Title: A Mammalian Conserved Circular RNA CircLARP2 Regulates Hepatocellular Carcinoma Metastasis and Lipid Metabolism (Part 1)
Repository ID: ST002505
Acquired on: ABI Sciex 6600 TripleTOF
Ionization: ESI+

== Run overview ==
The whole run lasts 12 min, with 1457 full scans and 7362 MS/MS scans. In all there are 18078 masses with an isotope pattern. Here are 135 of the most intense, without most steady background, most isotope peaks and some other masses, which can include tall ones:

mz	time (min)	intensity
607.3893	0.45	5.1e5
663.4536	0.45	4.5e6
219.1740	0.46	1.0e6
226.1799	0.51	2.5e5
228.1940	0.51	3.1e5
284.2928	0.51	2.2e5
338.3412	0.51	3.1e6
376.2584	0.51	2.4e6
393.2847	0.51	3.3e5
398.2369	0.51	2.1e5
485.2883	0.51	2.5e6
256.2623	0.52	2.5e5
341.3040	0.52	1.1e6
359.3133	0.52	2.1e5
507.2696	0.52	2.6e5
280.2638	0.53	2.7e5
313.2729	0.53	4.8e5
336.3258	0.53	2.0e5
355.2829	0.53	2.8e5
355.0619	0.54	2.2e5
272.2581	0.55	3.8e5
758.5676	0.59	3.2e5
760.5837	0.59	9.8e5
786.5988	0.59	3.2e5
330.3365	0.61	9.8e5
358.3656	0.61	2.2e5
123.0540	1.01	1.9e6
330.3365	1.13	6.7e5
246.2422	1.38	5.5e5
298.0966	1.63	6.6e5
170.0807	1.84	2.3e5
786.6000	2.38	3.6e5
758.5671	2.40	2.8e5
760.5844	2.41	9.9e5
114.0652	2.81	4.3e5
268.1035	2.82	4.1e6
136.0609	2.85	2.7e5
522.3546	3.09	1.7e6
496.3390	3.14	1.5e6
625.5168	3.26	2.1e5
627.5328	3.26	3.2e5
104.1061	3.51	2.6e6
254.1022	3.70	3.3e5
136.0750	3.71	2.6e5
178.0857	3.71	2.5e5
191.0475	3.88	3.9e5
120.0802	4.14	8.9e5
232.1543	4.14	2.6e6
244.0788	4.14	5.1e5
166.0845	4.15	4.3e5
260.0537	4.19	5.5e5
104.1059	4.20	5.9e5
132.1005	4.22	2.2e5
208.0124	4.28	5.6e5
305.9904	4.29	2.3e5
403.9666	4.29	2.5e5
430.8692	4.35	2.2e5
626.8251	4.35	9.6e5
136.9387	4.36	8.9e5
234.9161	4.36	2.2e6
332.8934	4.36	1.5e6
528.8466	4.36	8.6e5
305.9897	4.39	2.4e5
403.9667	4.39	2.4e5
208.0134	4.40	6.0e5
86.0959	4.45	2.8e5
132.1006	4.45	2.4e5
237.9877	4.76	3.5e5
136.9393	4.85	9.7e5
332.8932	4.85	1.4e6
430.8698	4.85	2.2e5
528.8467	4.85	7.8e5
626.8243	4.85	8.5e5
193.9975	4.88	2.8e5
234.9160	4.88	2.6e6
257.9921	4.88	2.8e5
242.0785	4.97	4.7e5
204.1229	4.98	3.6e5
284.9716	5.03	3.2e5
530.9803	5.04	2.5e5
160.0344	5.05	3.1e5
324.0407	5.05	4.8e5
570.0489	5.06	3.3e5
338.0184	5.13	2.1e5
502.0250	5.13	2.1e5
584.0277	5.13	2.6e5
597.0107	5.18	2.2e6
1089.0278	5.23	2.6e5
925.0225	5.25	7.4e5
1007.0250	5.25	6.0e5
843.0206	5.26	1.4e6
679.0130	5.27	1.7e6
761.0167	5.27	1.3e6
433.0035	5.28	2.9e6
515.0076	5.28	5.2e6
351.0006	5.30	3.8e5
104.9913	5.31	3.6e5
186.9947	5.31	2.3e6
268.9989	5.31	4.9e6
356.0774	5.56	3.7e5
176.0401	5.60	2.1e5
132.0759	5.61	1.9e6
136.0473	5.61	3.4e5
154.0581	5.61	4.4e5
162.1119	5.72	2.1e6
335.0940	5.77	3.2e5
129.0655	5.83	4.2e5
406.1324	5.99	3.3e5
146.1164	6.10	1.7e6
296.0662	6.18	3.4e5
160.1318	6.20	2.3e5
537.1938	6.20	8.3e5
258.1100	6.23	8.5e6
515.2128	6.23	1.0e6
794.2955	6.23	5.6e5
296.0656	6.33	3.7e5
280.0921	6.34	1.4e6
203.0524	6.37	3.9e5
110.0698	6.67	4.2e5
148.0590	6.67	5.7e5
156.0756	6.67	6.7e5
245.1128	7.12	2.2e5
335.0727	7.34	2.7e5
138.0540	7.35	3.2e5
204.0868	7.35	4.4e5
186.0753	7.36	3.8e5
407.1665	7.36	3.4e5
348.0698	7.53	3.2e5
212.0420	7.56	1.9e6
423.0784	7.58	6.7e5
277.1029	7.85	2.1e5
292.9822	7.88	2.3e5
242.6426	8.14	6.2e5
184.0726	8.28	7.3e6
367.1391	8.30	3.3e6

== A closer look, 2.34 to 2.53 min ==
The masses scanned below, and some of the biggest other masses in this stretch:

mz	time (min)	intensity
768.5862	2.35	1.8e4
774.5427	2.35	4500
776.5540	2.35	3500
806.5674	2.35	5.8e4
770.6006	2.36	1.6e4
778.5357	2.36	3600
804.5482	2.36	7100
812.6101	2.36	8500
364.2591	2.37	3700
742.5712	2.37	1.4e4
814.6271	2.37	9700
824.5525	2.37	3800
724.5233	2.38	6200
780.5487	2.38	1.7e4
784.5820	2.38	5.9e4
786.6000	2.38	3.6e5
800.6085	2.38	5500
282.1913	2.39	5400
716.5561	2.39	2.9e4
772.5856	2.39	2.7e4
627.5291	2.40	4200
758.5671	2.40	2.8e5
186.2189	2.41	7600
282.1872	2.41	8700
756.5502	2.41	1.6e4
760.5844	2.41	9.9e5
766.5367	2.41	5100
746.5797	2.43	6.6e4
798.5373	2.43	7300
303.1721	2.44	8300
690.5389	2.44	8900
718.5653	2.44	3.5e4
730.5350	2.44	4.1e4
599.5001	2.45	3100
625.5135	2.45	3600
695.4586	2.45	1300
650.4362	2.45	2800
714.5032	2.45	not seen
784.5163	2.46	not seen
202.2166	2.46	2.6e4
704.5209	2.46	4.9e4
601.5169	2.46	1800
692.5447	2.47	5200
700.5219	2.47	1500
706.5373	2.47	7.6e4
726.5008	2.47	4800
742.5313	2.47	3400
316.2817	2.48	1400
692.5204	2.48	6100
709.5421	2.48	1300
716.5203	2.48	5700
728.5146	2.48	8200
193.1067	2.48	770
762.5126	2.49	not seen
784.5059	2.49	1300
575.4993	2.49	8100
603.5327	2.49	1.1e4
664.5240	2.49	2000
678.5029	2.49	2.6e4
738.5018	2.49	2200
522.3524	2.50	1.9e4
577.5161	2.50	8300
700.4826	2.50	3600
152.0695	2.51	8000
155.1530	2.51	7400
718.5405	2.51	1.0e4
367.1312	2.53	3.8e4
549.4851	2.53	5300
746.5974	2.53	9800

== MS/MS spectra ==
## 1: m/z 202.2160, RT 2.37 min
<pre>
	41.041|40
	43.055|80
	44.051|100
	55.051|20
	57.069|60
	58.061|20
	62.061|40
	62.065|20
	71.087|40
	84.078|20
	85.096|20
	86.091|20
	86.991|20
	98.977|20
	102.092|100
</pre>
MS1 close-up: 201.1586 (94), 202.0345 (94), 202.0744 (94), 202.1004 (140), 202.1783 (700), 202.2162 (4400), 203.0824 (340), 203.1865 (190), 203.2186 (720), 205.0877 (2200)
The ion is C12H28NO+. Confidence 0.99.
Peak assignments:
- 102.092 C5H12NO+
- 71.087 C5H11+
- 62.061 C2H8NO+
- 57.069 C4H9+
- 43.055 C3H7+

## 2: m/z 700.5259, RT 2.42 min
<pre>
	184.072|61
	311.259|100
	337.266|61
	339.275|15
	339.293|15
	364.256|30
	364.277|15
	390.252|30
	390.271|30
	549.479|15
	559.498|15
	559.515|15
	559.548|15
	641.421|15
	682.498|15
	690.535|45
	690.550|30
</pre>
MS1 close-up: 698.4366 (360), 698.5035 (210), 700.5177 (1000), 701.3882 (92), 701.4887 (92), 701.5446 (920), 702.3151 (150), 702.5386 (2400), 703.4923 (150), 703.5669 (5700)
Best ion formula, uncertain: C39H75NO7P+. Confidence 0.76.
Peak assignments:
- 559.548 C38H71O2+
- 311.259 C19H35O3+
- 184.072 C5H15NO4P+

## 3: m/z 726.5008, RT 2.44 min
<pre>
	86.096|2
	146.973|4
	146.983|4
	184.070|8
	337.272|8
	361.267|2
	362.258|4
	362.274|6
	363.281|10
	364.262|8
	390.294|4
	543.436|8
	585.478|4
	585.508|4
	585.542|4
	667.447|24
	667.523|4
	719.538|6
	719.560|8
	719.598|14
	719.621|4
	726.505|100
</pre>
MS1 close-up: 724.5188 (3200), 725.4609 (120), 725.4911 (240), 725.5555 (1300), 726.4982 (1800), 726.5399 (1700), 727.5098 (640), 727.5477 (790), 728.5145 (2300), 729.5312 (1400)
The ion is C38H74NNaO8P+. Another ion of the same compound would help confirm this. Confidence 0.95.
Peak assignments:
- 726.505 C38H74NNaO8P+ (precursor)
- 146.983 C4H4O4P+
- 86.096 C5H12N+

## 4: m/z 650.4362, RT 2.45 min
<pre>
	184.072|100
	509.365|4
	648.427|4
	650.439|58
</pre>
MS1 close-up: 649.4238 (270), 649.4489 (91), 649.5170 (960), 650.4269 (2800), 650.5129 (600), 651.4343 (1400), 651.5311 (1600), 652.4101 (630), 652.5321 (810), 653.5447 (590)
Probably PC 25:1;O, C33H64NO9P, as [M+H]+. Confidence 0.81.
Peak assignments:
- 650.439 C33H65NO9P+ (precursor)
- 184.072 C5H15NO4P+

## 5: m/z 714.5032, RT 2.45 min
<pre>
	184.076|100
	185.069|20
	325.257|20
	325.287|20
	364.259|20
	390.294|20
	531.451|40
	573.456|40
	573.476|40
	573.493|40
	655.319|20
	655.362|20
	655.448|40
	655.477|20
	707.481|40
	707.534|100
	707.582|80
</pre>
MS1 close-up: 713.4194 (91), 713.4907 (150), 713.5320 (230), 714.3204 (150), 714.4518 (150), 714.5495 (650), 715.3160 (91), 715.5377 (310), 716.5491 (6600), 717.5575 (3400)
The ion is C37H74NNaO8P+. Another ion of the same compound would help confirm this. Confidence 0.97.
Peak assignments:
- 184.076 C12H10NO+

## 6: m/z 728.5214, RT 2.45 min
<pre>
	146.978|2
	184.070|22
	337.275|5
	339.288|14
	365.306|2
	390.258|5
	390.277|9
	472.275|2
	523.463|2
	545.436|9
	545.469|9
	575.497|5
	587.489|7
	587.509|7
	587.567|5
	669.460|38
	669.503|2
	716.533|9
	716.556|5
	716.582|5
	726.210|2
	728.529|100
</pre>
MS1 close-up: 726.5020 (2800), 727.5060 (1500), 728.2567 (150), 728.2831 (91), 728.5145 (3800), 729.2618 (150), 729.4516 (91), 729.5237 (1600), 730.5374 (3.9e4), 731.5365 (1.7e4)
Best ion formula, uncertain: C40H75NO8P+. A better scan would help confirm this.

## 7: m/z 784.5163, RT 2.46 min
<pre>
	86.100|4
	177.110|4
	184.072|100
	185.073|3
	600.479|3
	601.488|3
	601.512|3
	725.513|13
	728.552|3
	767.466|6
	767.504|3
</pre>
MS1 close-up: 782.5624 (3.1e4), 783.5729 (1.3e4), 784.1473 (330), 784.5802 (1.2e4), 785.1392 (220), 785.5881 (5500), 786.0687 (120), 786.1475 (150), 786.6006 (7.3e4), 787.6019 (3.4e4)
Tentatively the lipid PC 34:5;O2 (C42H74NO10P, [M+H]+). Confidence 0.60.
Peak assignments:
- 184.072 C5H15NO4P+

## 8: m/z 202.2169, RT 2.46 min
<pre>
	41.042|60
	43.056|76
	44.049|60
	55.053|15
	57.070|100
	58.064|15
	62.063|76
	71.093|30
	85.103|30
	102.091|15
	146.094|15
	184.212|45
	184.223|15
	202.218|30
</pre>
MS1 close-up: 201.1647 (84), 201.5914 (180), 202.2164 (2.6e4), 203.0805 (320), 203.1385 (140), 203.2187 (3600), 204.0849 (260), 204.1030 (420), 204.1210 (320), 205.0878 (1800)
The ion is C12H28NO+. A better scan would help confirm this. Much of the strong signal is not assigned to this ion.

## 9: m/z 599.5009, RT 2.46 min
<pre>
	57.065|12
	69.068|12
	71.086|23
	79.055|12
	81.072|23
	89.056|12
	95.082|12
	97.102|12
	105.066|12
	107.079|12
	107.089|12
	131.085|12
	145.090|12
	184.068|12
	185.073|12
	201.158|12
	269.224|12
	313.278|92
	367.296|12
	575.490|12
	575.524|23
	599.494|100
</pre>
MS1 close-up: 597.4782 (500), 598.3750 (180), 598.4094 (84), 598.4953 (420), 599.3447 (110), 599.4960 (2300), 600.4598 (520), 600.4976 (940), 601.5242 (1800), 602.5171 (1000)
Best ion formula, uncertain: C37H68NaO4+. Another ion of the same compound would help confirm this.

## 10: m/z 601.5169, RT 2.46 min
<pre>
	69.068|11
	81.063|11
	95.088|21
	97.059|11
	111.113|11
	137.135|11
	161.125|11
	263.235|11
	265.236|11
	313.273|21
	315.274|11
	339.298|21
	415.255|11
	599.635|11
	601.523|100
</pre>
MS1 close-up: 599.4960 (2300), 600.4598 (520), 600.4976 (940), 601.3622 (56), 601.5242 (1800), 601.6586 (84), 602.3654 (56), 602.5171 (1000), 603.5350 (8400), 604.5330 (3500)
Best ion formula, uncertain: C39H69O4+.

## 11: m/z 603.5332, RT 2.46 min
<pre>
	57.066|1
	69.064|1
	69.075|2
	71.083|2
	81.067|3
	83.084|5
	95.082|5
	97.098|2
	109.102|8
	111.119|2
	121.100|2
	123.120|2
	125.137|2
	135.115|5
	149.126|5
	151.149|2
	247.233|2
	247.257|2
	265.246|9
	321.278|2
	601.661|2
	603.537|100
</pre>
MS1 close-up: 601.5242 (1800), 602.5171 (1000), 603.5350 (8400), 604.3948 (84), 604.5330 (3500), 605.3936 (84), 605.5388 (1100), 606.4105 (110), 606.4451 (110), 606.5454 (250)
Best ion formula, uncertain: C39H71O4+. A better scan would help confirm this.

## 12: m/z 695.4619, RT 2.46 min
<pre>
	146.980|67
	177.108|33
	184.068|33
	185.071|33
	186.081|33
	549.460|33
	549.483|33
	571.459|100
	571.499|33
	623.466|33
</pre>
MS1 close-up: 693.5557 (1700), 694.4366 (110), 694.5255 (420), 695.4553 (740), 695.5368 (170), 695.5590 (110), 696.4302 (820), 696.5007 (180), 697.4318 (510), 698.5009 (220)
Best ion formula, uncertain: C37H69NaO8P+. The call may need more than this one scan. Confidence 0.66.
Ranked candidates for C37H69O8P [M+Na]+:
- CCCCCC=CCC=CCCCCCCCC(=O)OC(COC(=O)CCCCCCCCCCCCC)COP(=O)(O)OCC (15%)
- CCCCCCC=CCCCCCCCC(=O)OCC(COP(=O)(O)OCC)OC(=O)CCCCCCCC=CCCCCCC (4%)
- CCCCCC=CCCCCCCCC(=O)OCC(COP(=O)(O)OCC)OC(=O)CCCCCCCC=CCCCCCCC (3%)
- CCCCCC=CCC=CCCCCCCCCCC(=O)OC(COC(=O)CCCCCCCCCCC)COP(=O)(O)OCC (3%)
- other (75%)
Peak assignments:
- 623.466 C33H68O8P+ (C4HNa lost)

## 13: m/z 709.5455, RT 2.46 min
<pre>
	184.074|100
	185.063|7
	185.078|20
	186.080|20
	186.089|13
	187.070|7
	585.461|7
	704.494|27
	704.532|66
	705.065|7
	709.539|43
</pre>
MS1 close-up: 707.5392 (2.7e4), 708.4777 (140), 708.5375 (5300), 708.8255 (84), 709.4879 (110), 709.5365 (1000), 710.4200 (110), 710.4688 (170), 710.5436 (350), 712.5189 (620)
Tentatively the lipid PC 29:0 (C37H74NO8P, [M+NH4]+).

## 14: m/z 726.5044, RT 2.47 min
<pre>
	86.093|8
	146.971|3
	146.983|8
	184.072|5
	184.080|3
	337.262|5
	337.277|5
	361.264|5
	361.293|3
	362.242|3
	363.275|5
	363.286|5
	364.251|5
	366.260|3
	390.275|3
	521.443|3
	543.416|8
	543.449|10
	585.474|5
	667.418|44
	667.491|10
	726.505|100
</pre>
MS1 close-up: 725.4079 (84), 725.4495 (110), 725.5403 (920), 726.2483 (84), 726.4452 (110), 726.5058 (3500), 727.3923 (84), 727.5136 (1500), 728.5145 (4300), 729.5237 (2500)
Best ion formula, uncertain: C38H74NNaO8P+. Another ion of the same compound would help confirm this. Confidence 0.89.
Peak assignments:
- 726.505 C38H74NNaO8P+ (precursor)
- 366.260 C19H37NNaO4+
- 361.293 C20H41O5+
- 146.983 C4H4O4P+

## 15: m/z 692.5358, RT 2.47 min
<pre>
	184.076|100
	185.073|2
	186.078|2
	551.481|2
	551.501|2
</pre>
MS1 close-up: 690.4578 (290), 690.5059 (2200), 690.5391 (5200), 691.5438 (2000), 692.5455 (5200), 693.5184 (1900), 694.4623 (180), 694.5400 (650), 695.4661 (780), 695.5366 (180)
Ranked ion formulas (unconfirmed): C41H75NO5P+, score 0.28.

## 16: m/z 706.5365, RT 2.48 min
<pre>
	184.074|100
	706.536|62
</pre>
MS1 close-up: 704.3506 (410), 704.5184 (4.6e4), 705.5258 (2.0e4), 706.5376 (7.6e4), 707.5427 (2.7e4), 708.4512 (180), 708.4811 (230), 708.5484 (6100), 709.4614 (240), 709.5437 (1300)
Likely formula C38H76NO8P ([M+H]+, ion C38H77NO8P+). Confidence 0.97.

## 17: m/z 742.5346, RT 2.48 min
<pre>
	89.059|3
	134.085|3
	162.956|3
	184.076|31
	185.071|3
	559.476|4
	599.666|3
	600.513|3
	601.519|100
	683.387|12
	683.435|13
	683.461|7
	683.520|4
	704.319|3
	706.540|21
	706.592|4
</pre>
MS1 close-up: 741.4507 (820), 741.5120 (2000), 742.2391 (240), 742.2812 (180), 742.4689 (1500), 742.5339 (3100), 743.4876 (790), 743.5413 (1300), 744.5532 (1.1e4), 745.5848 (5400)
The ion is C41H77NO8P+. Confidence 0.99.
Peak assignments:
- 683.461 C38H68O8P+ (C3H9N lost)
- 601.519 C39H69O4+
- 184.076 C12H10NO+

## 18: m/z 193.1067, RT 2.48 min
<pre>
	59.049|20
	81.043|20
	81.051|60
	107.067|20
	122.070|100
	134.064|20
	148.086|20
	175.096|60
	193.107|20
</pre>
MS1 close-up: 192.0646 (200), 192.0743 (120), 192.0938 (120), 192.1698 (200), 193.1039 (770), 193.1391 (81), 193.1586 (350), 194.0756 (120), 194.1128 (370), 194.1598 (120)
Neutral losses: H2O to 175.096, CH3NO to 148.086. By mass alone: 59.049 C3H7O+.

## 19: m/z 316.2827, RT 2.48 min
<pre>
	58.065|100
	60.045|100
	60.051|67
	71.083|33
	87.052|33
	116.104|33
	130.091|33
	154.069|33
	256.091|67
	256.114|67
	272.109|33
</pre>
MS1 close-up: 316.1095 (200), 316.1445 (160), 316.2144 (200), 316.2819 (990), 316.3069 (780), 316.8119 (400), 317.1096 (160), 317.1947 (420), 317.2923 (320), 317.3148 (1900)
Best ion formula, uncertain: C18H38NO3+. A better scan would help confirm this. Much of the strong signal is not assigned to this ion. The spectrum may be mixed.

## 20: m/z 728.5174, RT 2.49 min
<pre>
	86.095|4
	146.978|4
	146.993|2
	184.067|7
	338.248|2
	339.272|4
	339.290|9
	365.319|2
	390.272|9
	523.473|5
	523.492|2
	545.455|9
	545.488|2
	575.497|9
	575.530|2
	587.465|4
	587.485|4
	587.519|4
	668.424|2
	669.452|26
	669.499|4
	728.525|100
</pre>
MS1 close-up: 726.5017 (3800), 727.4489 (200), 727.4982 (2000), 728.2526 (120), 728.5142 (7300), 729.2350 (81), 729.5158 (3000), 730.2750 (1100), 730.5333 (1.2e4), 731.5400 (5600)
Comes out with scan 16, and together they fit one molecule, C38H76NO8P, as [M+H]+ there and [M+Na]+ here. Without that clue: Best ion formula, uncertain: C40H75NO8P+. A better scan would help confirm this. Confidence 0.72.
Peak assignments:
- 728.525 C40H75NO8P+ (precursor)
- 669.452 C37H66O8P+ (C3H9N lost)
- 587.465 C37H63O5+
- 545.455 C35H61O4+
- 523.492 C37H63O+
- 523.473 C33H63O4+
- 339.290 C21H39O3+

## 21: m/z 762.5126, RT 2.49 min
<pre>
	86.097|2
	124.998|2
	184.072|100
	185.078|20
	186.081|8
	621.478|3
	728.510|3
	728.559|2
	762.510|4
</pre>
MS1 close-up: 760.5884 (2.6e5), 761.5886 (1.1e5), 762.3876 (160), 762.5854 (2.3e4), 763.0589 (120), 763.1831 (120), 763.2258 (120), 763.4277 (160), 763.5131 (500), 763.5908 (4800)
Best ion formula, uncertain: C41H74NNaO8P+. Confidence 0.78. Class: Glycerophospholipids.

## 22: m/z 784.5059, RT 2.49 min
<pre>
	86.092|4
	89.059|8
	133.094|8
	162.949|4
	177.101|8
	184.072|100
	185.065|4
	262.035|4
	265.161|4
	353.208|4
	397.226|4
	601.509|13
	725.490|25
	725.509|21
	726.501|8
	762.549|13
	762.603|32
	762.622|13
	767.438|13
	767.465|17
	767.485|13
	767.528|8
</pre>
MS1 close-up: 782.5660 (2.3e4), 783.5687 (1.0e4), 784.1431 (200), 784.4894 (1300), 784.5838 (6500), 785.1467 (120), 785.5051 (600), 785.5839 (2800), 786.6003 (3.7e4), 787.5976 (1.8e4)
Tentatively the lipid PC 34:5;O2 (C42H74NO10P, [M+H]+). A better scan would help confirm this. Confidence 0.58.
Peak assignments:
- 767.485 C42H72O10P+ (NH3 lost)
- 726.501 C40H73NO8P+ (C2H2O2 lost)
- 725.509 C41H74O8P+ (CHNO2 lost)
- 265.161 C19H21O+
- 262.035 C12H8NO6+
- 185.065 C5H13O7+
- 184.072 C5H15NO4P+

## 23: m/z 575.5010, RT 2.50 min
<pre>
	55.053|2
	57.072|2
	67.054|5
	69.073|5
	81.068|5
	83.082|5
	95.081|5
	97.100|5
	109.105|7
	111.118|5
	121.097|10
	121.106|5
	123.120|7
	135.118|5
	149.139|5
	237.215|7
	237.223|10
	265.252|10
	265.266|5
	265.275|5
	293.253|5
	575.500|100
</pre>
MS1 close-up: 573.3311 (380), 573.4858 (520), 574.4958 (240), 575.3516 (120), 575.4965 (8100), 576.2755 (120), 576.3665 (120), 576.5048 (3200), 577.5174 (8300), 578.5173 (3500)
Elutes with scan 6, whose fragments include this mass, so it may be a piece broken off in the ion source. From this scan alone: Best ion formula, uncertain: C37H67O4+. The call may need more than this one scan.

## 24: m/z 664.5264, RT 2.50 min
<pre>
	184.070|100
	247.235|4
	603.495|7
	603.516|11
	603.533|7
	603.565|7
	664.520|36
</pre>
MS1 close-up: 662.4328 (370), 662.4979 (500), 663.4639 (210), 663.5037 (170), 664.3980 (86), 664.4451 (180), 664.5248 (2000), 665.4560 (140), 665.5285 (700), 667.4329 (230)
The ion is C36H75NO7P+. A better scan would help confirm this.

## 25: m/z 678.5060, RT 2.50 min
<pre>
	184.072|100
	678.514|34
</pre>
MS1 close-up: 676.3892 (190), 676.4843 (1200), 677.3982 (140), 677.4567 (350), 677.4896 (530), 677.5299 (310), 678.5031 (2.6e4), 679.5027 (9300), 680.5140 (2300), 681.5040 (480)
Likely formula C36H72NO8P ([M+H]+, ion C36H73NO8P+). Confidence 0.92. Class: Glycerophospholipids.
Peak assignments:
- 678.514 C36H73NO8P+ (precursor)
- 184.072 C5H15NO4P+

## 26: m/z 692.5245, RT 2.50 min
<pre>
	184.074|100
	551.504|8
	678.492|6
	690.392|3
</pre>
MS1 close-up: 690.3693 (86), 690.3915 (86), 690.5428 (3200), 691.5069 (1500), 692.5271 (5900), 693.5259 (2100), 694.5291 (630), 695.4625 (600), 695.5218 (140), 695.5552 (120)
The ion is C37H75NO8P+. Confidence 0.99. Class: Glycerophospholipids.
Peak assignments:
- 551.504 C35H67O4+

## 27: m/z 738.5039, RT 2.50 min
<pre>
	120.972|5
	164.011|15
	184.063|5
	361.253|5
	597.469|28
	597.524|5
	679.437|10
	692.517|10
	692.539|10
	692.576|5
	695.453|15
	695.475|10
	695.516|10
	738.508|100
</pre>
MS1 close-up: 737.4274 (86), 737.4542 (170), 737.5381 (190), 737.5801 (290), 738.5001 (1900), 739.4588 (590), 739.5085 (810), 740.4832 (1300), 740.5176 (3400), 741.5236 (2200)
Best ion formula, uncertain: C41H73NO8P+. A better scan would help confirm this.

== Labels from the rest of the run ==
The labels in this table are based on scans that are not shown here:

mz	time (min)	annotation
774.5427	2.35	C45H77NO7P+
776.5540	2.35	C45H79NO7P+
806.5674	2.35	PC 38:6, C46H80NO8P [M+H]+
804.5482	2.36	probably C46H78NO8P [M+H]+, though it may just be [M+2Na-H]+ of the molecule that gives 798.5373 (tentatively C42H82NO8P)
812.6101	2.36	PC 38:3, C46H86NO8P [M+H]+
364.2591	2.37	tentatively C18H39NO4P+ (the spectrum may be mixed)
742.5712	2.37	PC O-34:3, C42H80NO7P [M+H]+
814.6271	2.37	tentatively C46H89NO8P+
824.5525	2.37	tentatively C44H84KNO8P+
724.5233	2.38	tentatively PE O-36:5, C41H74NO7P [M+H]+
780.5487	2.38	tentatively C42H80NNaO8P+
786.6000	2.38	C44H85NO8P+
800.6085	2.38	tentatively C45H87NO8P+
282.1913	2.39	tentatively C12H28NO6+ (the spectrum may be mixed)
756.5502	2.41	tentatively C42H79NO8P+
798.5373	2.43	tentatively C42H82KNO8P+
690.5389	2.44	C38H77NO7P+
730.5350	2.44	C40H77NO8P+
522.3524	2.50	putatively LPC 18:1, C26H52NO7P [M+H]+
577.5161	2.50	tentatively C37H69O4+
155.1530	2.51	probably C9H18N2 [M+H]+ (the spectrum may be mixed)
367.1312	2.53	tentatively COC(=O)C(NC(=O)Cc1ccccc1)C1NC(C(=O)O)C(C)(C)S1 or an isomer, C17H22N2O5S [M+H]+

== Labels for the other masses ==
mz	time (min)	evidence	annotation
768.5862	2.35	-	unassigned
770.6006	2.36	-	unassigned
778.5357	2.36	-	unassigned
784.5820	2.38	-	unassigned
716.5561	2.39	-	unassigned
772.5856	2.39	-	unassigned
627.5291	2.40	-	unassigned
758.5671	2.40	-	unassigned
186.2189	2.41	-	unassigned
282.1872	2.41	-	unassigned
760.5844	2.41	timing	probably [M+H]+ of the molecule that gives 798.5373 (tentatively C42H82NO8P)
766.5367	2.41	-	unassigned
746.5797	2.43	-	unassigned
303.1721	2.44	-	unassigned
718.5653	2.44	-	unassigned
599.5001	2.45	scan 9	tentatively C37H68NaO4+
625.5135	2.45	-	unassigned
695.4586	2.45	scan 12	tentatively C37H69NaO8P+
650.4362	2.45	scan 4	likely PC 25:1;O, C33H64NO9P [M+H]+
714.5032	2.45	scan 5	probably C37H74NNaO8P+ (not in the survey scan, so doubtful)
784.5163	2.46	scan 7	tentatively PC 34:5;O2, C42H74NO10P [M+H]+ (not in the survey scan, so doubtful)
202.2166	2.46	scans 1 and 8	C12H28NO+
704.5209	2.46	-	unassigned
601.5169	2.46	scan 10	tentatively C39H69O4+
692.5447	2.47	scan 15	unassigned
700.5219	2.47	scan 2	tentatively C39H75NO7P+
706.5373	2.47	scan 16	probably C38H76NO8P [M+H]+
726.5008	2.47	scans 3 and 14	probably C38H74NNaO8P+
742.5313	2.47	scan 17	C41H77NO8P+
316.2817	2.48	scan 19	tentatively C18H38NO3+ (the spectrum may be mixed)
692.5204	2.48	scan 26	C37H75NO8P+
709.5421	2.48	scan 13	tentatively PC 29:0, C37H74NO8P [M+NH4]+
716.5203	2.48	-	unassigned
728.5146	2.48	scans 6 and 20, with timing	tentatively C40H75NO8P+, though it may just be [M+Na]+ of the molecule that gives 706.5373 (C38H76NO8P)
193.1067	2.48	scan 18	unassigned
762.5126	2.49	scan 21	tentatively C41H74NNaO8P+ (not in the survey scan, so doubtful)
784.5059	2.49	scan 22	tentatively PC 34:5;O2, C42H74NO10P [M+H]+
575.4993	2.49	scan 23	tentatively C37H67O4+
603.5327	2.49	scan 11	tentatively C39H71O4+
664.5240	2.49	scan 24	probably C36H75NO7P+
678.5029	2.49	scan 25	probably C36H72NO8P [M+H]+
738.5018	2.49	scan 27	tentatively C41H73NO8P+
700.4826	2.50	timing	probably [M+Na]+ of the molecule that gives 678.5029 (C36H72NO8P)
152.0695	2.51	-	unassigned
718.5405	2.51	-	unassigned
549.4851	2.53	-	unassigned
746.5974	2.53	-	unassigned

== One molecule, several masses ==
- At 2.43 min, 2 masses probably come from one molecule, C42H82NO8P: 798.5373 [M+K]+ and 760.5844 [M+H]+.
- At 2.49 min, 2 masses probably come from one molecule, C36H72NO8P: 678.5029 [M+H]+ and 700.4826 [M+Na]+.